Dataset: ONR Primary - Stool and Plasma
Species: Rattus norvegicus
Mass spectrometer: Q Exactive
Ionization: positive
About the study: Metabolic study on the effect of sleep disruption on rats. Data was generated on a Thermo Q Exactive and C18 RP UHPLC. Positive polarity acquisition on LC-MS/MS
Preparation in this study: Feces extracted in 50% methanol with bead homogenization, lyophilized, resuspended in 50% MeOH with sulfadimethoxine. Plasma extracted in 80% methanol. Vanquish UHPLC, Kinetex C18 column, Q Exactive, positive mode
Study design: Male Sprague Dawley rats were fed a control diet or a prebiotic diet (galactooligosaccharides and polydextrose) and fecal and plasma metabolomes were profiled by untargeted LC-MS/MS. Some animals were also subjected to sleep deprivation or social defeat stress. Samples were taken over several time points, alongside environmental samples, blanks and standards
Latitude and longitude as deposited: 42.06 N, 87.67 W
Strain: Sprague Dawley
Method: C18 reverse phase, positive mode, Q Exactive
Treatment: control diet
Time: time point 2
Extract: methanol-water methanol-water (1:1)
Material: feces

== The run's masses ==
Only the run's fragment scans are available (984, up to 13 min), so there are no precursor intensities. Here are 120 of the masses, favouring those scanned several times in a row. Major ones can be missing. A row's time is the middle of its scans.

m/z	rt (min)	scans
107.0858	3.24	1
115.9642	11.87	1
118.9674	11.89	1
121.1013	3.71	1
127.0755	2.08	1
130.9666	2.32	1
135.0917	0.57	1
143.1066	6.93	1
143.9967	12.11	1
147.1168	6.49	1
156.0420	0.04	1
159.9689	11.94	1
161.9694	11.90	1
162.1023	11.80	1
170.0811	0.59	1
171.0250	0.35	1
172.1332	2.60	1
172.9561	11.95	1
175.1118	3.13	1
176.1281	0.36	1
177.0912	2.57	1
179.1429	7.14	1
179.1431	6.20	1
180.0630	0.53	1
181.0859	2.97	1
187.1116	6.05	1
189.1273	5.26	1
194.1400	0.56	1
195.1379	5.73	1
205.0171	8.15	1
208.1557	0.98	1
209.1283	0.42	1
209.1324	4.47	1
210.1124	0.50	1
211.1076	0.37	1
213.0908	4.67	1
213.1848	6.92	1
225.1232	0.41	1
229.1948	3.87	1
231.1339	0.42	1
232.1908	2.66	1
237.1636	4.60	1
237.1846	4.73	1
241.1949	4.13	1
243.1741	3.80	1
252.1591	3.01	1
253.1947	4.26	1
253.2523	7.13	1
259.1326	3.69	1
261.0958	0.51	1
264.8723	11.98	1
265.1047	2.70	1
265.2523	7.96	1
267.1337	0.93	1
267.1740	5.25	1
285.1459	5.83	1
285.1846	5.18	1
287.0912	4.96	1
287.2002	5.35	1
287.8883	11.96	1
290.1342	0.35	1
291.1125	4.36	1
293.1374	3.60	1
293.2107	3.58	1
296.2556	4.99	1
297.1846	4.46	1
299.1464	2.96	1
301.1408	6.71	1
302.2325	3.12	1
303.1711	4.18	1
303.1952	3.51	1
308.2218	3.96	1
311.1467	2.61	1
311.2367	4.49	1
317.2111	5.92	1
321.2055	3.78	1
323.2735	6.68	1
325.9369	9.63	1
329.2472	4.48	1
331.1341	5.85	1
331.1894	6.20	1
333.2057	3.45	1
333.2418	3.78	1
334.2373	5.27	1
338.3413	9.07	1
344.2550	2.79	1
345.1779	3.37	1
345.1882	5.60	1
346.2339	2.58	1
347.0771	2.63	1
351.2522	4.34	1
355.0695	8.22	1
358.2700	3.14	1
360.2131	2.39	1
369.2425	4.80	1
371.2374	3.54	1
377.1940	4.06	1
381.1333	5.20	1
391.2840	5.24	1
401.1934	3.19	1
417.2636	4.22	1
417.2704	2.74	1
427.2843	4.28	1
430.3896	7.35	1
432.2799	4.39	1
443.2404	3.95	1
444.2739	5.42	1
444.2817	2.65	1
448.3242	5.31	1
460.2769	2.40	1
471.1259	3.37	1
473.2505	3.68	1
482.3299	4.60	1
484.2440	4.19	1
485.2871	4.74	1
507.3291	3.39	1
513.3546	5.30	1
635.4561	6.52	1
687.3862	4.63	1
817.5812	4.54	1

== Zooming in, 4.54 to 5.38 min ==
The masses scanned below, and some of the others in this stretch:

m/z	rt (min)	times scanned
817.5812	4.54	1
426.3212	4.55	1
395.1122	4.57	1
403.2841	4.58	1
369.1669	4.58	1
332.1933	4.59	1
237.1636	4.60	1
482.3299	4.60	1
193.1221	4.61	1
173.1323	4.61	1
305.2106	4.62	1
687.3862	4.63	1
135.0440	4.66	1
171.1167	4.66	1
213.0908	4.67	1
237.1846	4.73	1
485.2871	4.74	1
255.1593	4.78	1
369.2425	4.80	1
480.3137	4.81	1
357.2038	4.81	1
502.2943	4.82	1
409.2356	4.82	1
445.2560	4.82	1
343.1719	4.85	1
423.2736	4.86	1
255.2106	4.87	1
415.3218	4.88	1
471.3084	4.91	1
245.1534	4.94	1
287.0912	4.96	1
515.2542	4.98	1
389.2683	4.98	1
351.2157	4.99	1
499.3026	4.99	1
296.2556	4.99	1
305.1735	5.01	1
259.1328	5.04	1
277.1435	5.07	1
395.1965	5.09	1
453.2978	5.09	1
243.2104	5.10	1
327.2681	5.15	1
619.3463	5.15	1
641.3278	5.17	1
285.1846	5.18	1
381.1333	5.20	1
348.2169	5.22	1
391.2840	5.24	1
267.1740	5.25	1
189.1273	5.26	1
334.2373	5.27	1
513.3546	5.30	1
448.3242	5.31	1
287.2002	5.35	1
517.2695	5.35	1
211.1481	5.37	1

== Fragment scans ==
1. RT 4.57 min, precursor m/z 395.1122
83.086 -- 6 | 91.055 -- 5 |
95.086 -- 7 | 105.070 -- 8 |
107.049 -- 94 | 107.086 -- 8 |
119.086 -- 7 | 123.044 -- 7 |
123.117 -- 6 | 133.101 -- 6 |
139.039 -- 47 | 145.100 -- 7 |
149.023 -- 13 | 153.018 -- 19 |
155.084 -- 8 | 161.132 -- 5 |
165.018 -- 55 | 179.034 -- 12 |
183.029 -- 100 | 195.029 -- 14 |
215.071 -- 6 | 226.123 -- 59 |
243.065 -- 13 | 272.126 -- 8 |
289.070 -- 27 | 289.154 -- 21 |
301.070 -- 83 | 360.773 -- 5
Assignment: Likely formula C22H18O7 ([M+H]+, ion C22H19O7+).
Annotated peaks:
  289.070 C15H13O6+
  243.065 C14H11O4+
  215.071 C13H11O3+
  195.029 C9H7O5+
  183.029 C8H7O5+
  179.034 C9H7O4+
  165.018 C8H5O4+
  153.018 C7H5O4+
  149.023 C8H5O3+
  145.100 C11H13+
  139.039 C7H7O3+
  133.101 C10H13+
  123.044 C7H7O2+
  119.086 C9H11+
  107.086 C8H11+
  107.049 C7H7O+
  105.070 C8H9+
  95.086 C7H11+
  91.055 C7H7+
  83.086 C6H11+
Candidates for C22H18O7 [M+H]+, with the chance of each:
  O=C1c2c(O)cc(O)c(Cc3ccccc3O)c2OC(c2ccc(O)cc2)C1O (in silico), p=11%
  Gericudranin E, O=C1c2c(cc(O)c(Cc3ccc(O)cc3)c2O)OC(c2ccc(O)cc2)C1O, p=4%
  O=C1c2c(cc(O)c(Cc3ccccc3O)c2O)OC(c2ccc(O)cc2)C1O (in silico), p=3%
  something else, p=82%

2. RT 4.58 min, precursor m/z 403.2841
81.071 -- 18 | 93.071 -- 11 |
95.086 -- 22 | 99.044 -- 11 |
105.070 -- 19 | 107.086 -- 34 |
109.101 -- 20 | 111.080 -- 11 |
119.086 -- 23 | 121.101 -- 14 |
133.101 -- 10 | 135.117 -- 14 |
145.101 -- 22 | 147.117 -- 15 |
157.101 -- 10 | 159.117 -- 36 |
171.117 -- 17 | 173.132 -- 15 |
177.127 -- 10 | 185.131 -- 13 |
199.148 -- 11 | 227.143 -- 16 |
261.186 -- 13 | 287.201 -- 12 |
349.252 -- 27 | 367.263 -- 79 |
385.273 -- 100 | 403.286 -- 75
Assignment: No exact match. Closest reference: Muricholic acid, CC(CCC(=O)O)C1CCC2C3C(O)C(O)C4CC(O)CCC4(C)C3CCC12C ([M+H-2H2O]+ 373.2737), shifted by +30.0106 (+CH2O). Ion formula C25H39O4+. The formula is firmer than the structure.
Annotated peaks:
  403.286 precursor
  385.273 C25H37O3+ (H2O lost)
  367.263 C25H35O2+ (2 H2O lost)
  227.143 C16H19O+
  199.148 C15H19+
  177.127 C12H17O+
  173.132 C13H17+
  159.117 C12H15+
  157.101 C12H13+
  147.117 C11H15+
  145.101 C11H13+
  135.117 C10H15+
  133.101 C10H13+
  121.101 C9H13+
  119.086 C9H11+
  111.080 C7H11O+
  109.101 C8H13+
  107.086 C8H11+
  105.070 C8H9+
  99.044 C5H7O2+
  95.086 C7H11+
  93.071 C7H9+
  81.071 C6H9+

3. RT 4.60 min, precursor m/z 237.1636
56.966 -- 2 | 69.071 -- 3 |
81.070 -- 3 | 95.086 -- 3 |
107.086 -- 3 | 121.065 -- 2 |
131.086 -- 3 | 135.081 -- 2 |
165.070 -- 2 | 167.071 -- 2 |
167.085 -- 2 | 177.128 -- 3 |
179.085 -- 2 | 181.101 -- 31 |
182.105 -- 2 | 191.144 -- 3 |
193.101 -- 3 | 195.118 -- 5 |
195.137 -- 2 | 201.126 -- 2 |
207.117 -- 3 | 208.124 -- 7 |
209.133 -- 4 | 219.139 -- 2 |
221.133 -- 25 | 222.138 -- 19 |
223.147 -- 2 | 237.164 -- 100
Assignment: Ion formula C18H21+; adduct and structure open.
Annotated peaks:
  237.164 precursor
  221.133 C17H17+ (CH4 lost)
  209.133 C16H17+ (C2H4 lost)
  208.124 C16H16+•
  207.117 C16H15+ (C2H6 lost)
  195.118 C15H15+ (C3H6 lost)
  193.101 C15H13+ (C3H8 lost)
  181.101 C14H13+ (C4H8 lost)
  179.085 C14H11+ (C4H10 lost)
  167.085 C13H11+ (C5H10 lost)
  165.070 C13H9+ (C5H12 lost)
  131.086 C10H11+
  107.086 C8H11+
  95.086 C7H11+
  81.070 C6H9+
  69.071 C5H9+

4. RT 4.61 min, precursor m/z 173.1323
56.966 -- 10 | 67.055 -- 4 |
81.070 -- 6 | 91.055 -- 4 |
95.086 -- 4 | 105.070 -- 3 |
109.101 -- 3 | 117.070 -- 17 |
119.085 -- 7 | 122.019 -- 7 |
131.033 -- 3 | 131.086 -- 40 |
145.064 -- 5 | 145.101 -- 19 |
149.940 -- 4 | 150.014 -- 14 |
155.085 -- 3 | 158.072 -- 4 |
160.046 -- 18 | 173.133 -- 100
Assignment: Ion formula C13H17+; adduct and structure open.
Annotated peaks:
  173.133 precursor
  145.101 C11H13+ (C2H4 lost)
  131.086 C10H11+ (C3H6 lost)
  119.085 C9H11+ (C4H6 lost)
  117.070 C9H9+ (C4H8 lost)
  109.101 C8H13+ (C5H4 lost)
  105.070 C8H9+ (C5H8 lost)
  95.086 C7H11+ (C6H6 lost)
  91.055 C7H7+ (C6H10 lost)
  81.070 C6H9+ (C7H8 lost)
  67.055 C5H7+
Candidates, with the chance of each:
  Damascenone, CC=CC(=O)C1=C(C)C=CCC1(C)C as [M+H-H2O]+, p=8%
  1,1,6-Trimethyl-1,2-dihydronaphthalene, Cc1ccc2c(c1)C=CCC2(C)C as [M+H]+, p=4%
  something else, p=88%

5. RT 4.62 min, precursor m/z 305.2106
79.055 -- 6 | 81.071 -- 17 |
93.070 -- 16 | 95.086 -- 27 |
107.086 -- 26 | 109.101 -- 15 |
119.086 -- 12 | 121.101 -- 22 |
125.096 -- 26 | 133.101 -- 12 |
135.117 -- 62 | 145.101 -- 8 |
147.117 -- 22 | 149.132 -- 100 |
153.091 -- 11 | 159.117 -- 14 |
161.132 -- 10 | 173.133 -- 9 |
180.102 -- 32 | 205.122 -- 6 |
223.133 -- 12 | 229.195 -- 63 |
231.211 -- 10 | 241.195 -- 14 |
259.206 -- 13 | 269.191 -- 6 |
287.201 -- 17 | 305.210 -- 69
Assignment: Ion formula C19H29O3+; adduct and structure open.
Annotated peaks:
  305.210 precursor
  287.201 C19H27O2+ (H2O lost)
  269.191 C19H25O+ (2 H2O lost)
  259.206 C18H27O+ (CH2O2 lost)
  241.195 C18H25+ (CH2O2 + H2O lost)
  231.211 C17H27+ (C2H2O3 lost)
  229.195 C17H25+ (C2H4O3 lost)
  223.133 C13H19O3+ (C6H10 lost)
  205.122 C13H17O2+
  173.133 C13H17+
  161.132 C12H17+
  159.117 C12H15+
  153.091 C9H13O2+
  149.132 C11H17+
  147.117 C11H15+
  145.101 C11H13+
  135.117 C10H15+
  133.101 C10H13+
  125.096 C8H13O+
  121.101 C9H13+
  119.086 C9H11+
  109.101 C8H13+
  107.086 C8H11+
  95.086 C7H11+
  93.070 C7H9+
  81.071 C6H9+
  79.055 C6H7+

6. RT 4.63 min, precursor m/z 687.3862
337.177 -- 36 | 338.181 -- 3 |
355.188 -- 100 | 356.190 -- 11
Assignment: Ion formula C40H56NaO8+; adduct and structure open.
Annotated peaks:
  355.188 C20H28NaO4+
  337.177 C20H26NaO3+

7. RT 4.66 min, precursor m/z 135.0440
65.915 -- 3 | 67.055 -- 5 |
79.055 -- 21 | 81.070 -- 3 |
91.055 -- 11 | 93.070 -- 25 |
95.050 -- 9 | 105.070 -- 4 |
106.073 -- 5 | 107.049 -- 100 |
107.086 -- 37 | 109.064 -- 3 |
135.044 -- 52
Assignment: Ion formula C8H7O2+; adduct and structure open. Possibly formed in the source.
Annotated peaks:
  135.044 precursor
  107.049 C7H7O+ (CO lost)
  91.055 C7H7+ (CO2 lost)
  79.055 C6H7+ (C2O2 lost)

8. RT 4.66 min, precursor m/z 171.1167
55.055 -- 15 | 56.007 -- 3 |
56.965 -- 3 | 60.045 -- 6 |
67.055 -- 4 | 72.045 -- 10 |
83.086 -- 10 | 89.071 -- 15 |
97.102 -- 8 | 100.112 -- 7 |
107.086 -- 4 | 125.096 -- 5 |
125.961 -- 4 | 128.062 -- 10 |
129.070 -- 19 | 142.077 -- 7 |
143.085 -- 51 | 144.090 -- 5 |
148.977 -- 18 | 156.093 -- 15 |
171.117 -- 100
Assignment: Ion formula C13H15+; adduct and structure open.
Annotated peaks:
  171.117 precursor
  156.093 C12H12+•
  143.085 C11H11+ (C2H4 lost)
  142.077 C11H10+•
  129.070 C10H9+ (C3H6 lost)
  128.062 C10H8+•
  107.086 C8H11+ (C5H4 lost)
  83.086 C6H11+ (C7H4 lost)
  67.055 C5H7+
  55.055 C4H7+

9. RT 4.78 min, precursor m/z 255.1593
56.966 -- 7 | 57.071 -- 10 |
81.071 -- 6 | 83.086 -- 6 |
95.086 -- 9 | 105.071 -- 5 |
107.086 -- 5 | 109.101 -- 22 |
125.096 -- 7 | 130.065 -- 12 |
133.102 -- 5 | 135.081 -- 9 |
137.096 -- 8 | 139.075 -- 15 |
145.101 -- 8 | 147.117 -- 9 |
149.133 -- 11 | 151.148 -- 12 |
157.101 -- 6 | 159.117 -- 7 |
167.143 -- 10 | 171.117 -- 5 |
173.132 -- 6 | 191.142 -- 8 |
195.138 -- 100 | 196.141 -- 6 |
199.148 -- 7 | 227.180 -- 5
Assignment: Likely formula C14H22O4 ([M+H]+, ion C14H23O4+). This scan alone may not settle the call.
Annotated peaks:
  195.138 C12H19O2+ (C2H4O2 lost)
  173.132 C13H17+
  171.117 C13H15+
  167.143 C11H19O+ (C3H4O3 lost)
  159.117 C12H15+
  157.101 C12H13+
  151.148 C11H19+
  149.133 C11H17+
  147.117 C11H15+
  145.101 C11H13+
  139.075 C8H11O2+
  137.096 C9H13O+
  135.081 C9H11O+
  133.102 C10H13+
  125.096 C8H13O+
  109.101 C8H13+
  107.086 C8H11+
  105.071 C8H9+
  95.086 C7H11+
  83.086 C6H11+
  81.071 C6H9+
  57.071 C4H9+

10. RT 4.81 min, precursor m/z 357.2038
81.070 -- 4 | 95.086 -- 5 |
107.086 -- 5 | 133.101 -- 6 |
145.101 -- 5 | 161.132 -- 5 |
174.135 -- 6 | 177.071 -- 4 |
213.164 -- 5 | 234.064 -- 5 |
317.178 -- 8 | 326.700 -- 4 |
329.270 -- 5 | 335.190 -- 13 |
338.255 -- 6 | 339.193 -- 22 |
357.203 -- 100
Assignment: Tentative composition C20H30NaO4+.
Annotated peaks:
  357.203 precursor
  339.193 C20H28NaO3+ (H2O lost)
  213.164 C16H21+
  161.132 C12H17+
  145.101 C11H13+
  133.101 C10H13+
  107.086 C8H11+
  95.086 C7H11+
  81.070 C6H9+

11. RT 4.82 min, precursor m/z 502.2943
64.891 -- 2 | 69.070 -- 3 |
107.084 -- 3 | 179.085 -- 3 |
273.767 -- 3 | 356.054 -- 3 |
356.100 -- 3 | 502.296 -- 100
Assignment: Tentative composition C27H45NNaO4S+. This ion alone may not settle the call.

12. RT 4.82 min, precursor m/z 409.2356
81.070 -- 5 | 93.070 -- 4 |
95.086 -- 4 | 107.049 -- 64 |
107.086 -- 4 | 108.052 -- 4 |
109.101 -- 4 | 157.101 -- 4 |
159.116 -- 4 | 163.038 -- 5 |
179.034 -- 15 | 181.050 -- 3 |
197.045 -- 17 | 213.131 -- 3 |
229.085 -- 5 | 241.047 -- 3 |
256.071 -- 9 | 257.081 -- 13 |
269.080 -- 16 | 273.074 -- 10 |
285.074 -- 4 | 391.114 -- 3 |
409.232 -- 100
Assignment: Low-mass fragments fit 157.101 C12H13+, 109.101 C8H13+, 107.086 C8H11+, 107.049 C7H7O+, 95.086 C7H11+, 93.070 C7H9+, 81.070 C6H9+.

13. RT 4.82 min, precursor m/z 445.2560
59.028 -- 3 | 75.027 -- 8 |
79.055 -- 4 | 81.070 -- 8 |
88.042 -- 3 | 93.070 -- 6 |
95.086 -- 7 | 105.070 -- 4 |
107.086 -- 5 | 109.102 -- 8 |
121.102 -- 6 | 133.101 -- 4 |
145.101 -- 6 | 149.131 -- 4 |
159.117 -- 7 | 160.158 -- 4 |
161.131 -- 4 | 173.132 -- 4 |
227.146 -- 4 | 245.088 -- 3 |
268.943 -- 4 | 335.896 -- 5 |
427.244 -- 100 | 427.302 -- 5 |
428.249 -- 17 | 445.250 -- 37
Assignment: Likely formula C24H38O6 ([M+Na]+, ion C24H38NaO6+).

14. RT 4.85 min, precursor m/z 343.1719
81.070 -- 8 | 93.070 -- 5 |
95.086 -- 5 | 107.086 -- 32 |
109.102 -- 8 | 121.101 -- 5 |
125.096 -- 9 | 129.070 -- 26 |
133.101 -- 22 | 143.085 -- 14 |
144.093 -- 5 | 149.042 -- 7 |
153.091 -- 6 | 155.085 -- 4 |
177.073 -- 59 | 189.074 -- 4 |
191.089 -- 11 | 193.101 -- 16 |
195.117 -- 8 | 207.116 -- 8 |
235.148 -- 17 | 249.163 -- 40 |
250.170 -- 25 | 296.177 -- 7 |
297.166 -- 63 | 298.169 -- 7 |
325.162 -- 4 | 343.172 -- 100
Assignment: Tentative composition C21H27O2S+.
Annotated peaks:
  343.172 precursor
  325.162 C21H25OS+ (H2O lost)
  296.177 C20H24O2+•
  249.163 C19H21+ (C2H6O2S lost)
  235.148 C18H19+
  207.116 C16H15+
  195.117 C15H15+
  193.101 C15H13+
  191.089 C12H15S+
  189.074 C12H13S+
  177.073 C11H13S+
  155.085 C12H11+
  153.091 C9H13O2+
  149.042 C9H9S+
  143.085 C11H11+
  133.101 C10H13+
  129.070 C10H9+
  125.096 C8H13O+
  121.101 C9H13+
  109.102 C8H13+
  107.086 C8H11+
  95.086 C7H11+
  93.070 C7H9+
  81.070 C6H9+

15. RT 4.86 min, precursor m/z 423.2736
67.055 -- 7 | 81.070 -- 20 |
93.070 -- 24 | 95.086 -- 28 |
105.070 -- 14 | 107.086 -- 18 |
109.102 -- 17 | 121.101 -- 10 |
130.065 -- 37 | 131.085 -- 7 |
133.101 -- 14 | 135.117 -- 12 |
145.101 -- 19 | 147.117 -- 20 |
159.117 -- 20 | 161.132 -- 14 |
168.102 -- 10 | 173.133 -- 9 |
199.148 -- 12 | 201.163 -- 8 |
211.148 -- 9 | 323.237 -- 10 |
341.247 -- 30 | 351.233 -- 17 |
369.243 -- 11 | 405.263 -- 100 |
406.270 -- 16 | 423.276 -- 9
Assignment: Comes out with scan 13, and together they fit one molecule, C24H38O6, as [M+Na]+ there and [M+H]+ here. The ion is then C24H39O6+.
Annotated peaks:
  423.276 precursor
  405.263 C24H37O5+ (H2O lost)
  369.243 C24H33O3+ (3 H2O lost)
  351.233 C24H31O2+
  341.247 C23H33O2+
  323.237 C23H31O+
  211.148 C16H19+
  199.148 C15H19+
  173.133 C13H17+
  161.132 C12H17+
  159.117 C12H15+
  147.117 C11H15+
  145.101 C11H13+
  135.117 C10H15+
  133.101 C10H13+
  131.085 C10H11+
  121.101 C9H13+
  109.102 C8H13+
  107.086 C8H11+
  105.070 C8H9+
  95.086 C7H11+
  93.070 C7H9+
  81.070 C6H9+
  67.055 C5H7+

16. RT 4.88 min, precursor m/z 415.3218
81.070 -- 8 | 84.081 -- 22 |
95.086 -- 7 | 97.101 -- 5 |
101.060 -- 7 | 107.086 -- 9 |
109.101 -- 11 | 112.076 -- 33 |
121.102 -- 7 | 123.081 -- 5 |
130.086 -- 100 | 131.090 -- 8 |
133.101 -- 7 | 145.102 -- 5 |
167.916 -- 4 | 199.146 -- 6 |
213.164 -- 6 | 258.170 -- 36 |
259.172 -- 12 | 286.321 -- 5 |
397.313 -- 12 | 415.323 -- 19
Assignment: Neutral losses: H2O to 397.313. Low-mass fragments fit 145.102 C11H13+, 133.101 C10H13+, 130.086 C6H12NO2+, 123.081 C8H11O+, 121.102 C9H13+, 112.076 C6H10NO+, 109.101 C8H13+, 107.086 C8H11+, 97.101 C7H13+, 95.086 C7H11+, 84.081 C5H10N+, 81.070 C6H9+. Possible markers: 84.081 (lysine or pipecolate immonium).

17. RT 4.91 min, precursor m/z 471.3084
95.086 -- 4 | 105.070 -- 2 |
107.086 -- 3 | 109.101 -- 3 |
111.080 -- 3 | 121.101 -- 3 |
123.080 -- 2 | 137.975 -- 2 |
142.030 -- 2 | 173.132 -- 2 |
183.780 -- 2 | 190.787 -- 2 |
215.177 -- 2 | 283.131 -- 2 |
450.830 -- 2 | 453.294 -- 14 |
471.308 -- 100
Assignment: Tentative composition C27H44NaO5+.
Annotated peaks:
  471.308 precursor
  283.131 C16H20NaO3+
  173.132 C13H17+
  123.080 C8H11O+
  121.101 C9H13+
  111.080 C7H11O+
  109.101 C8H13+
  107.086 C8H11+
  105.070 C8H9+
  95.086 C7H11+

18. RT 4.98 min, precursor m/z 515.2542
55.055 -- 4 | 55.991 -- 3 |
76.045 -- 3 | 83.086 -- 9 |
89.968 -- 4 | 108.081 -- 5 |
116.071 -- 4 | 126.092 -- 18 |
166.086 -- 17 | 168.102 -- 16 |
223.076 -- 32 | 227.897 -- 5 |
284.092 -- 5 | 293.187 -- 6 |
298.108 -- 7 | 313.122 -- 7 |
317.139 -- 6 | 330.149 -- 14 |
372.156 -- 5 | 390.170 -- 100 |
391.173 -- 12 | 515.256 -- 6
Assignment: Low-mass fragments fit 126.092 C7H12NO+, 83.086 C6H11+. Candidate ion formulas, none certain: C31H35N2O5+ 0.47.

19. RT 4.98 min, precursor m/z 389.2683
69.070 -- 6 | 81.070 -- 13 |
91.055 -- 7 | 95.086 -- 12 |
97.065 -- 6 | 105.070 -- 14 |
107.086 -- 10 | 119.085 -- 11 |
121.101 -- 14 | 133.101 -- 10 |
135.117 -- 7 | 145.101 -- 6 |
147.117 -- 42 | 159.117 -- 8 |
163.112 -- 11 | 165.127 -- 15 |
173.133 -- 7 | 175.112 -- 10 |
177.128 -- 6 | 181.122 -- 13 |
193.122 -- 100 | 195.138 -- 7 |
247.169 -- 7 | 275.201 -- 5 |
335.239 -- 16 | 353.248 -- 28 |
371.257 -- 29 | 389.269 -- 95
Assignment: Level 3: related to the [M+H-H2O]+ ion of ChenoDeoxyCholic acid, CC(CCC(=O)O)C1CCC2C3C(O)CC4CC(O)CCC4(C)C3CCC12C, with +O -H2 (+13.9793 Da). Ion formula C24H37O4+. The scaffold is a hypothesis.
Annotated peaks:
  389.269 precursor
  353.248 C24H33O2+ (2 H2O lost)
  275.201 C18H27O2+
  247.169 C16H23O2+
  195.138 C12H19O2+
  193.122 C12H17O2+
  181.122 C11H17O2+
  177.128 C12H17O+
  175.112 C12H15O+
  173.133 C13H17+
  163.112 C11H15O+
  159.117 C12H15+
  147.117 C11H15+
  145.101 C11H13+
  135.117 C10H15+
  133.101 C10H13+
  121.101 C9H13+
  119.085 C9H11+
  107.086 C8H11+
  105.070 C8H9+
  97.065 C6H9O+
  95.086 C7H11+
  91.055 C7H7+
  81.070 C6H9+
  69.070 C5H9+

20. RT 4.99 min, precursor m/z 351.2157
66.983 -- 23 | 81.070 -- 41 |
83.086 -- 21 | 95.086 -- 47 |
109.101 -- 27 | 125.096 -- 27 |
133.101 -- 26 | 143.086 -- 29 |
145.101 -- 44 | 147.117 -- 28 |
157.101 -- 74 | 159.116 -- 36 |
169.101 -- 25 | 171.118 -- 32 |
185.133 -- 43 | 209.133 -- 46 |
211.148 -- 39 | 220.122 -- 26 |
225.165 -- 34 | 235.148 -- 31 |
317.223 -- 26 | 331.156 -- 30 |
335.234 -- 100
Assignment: Tentative composition C20H31O5+.
Annotated peaks:
  235.148 C18H19+
  225.165 C17H21+
  185.133 C14H17+
  171.118 C13H15+
  169.101 C13H13+
  159.116 C12H15+
  157.101 C12H13+
  147.117 C11H15+
  145.101 C11H13+
  143.086 C11H11+
  133.101 C10H13+
  125.096 C8H13O+
  109.101 C8H13+
  95.086 C7H11+
  83.086 C6H11+
  81.070 C6H9+

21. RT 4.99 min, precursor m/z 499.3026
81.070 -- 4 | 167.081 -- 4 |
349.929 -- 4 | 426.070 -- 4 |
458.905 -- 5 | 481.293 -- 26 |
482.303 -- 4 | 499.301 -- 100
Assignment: Likely formula C28H44O6 ([M+Na]+, ion C28H44NaO6+).
Annotated peaks:
  499.301 precursor
  481.293 C28H42NaO5+ (H2O lost)
  81.070 C6H9+

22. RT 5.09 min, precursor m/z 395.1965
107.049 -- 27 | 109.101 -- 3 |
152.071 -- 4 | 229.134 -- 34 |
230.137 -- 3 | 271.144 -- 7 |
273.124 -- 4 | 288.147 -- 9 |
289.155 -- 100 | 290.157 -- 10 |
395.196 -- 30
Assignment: Likely formula C23H26N2O4 ([M+H]+, ion C23H27N2O4+).
Annotated peaks:
  395.196 precursor
  289.155 C16H21N2O3+
  273.124 C15H17N2O3+
  271.144 C16H19N2O2+
  229.134 C14H17N2O+
  152.071 C8H10NO2+
  107.049 C7H7O+

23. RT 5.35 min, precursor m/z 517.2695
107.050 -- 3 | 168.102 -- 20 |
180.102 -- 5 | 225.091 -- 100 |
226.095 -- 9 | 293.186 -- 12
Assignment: Candidate ion formulas, none certain: C31H37N2O5+ 0.63. Assuming C31H37N2O5+: assigned ions: 293.186 C16H25N2O3+, 225.091 C15H13O2+, 180.102 C10H14NO2+, 168.102 C9H14NO2+.

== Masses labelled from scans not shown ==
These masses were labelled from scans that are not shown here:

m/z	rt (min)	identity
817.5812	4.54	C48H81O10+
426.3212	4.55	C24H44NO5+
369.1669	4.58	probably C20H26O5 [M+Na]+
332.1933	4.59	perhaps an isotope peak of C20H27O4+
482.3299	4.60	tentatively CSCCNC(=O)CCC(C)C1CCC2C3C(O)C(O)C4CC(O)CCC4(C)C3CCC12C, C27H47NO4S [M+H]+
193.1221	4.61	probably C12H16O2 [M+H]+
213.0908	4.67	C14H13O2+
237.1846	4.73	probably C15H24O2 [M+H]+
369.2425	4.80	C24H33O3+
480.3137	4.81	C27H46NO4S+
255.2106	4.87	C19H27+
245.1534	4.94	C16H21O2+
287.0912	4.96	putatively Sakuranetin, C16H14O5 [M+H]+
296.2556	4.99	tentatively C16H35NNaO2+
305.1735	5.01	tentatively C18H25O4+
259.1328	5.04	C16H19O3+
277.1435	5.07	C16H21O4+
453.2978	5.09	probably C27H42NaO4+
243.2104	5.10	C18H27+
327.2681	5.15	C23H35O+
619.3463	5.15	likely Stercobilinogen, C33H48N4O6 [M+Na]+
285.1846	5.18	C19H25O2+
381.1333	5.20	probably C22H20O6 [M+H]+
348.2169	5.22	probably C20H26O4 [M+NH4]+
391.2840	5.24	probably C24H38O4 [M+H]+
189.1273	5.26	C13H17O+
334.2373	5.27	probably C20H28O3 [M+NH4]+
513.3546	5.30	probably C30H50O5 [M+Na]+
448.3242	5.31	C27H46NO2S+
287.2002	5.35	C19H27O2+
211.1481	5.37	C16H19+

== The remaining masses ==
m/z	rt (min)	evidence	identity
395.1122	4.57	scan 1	probably C22H18O7 [M+H]+
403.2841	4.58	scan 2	C25H39O4+
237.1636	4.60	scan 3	C18H21+
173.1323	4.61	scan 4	C13H17+
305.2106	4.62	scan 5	C19H29O3+
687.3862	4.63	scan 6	C40H56NaO8+
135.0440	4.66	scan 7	C8H7O2+
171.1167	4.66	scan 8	C13H15+
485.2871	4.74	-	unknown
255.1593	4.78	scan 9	probably C14H22O4 [M+H]+
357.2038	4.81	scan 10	tentatively C20H30NaO4+
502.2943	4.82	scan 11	tentatively C27H45NNaO4S+
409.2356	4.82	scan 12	unknown
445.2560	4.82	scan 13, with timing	probably [M+Na]+ of the molecule that gives 423.2736 (C24H38O6)
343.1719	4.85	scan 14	tentatively C21H27O2S+
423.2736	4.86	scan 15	probably C24H38O6 [M+H]+
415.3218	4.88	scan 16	unknown
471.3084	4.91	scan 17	tentatively C27H44NaO5+
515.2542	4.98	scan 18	unknown
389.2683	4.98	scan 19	C24H37O4+
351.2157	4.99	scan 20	tentatively C20H31O5+
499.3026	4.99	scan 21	probably C28H44O6 [M+Na]+
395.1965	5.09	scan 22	probably C23H26N2O4 [M+H]+
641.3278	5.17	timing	probably [M+2Na-H]+ of the molecule that gives 619.3463 (likely Stercobilinogen)
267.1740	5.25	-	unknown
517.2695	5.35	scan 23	unknown

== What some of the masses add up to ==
- At 4.86 min, 2 masses probably come from one molecule, C24H38O6: 423.2736 [M+H]+ and 445.2560 [M+Na]+.
- At 5.15 min, 2 masses probably come from one molecule, likely Stercobilinogen (C33H48N4O6): 619.3463 [M+Na]+ and 641.3278 [M+2Na-H]+.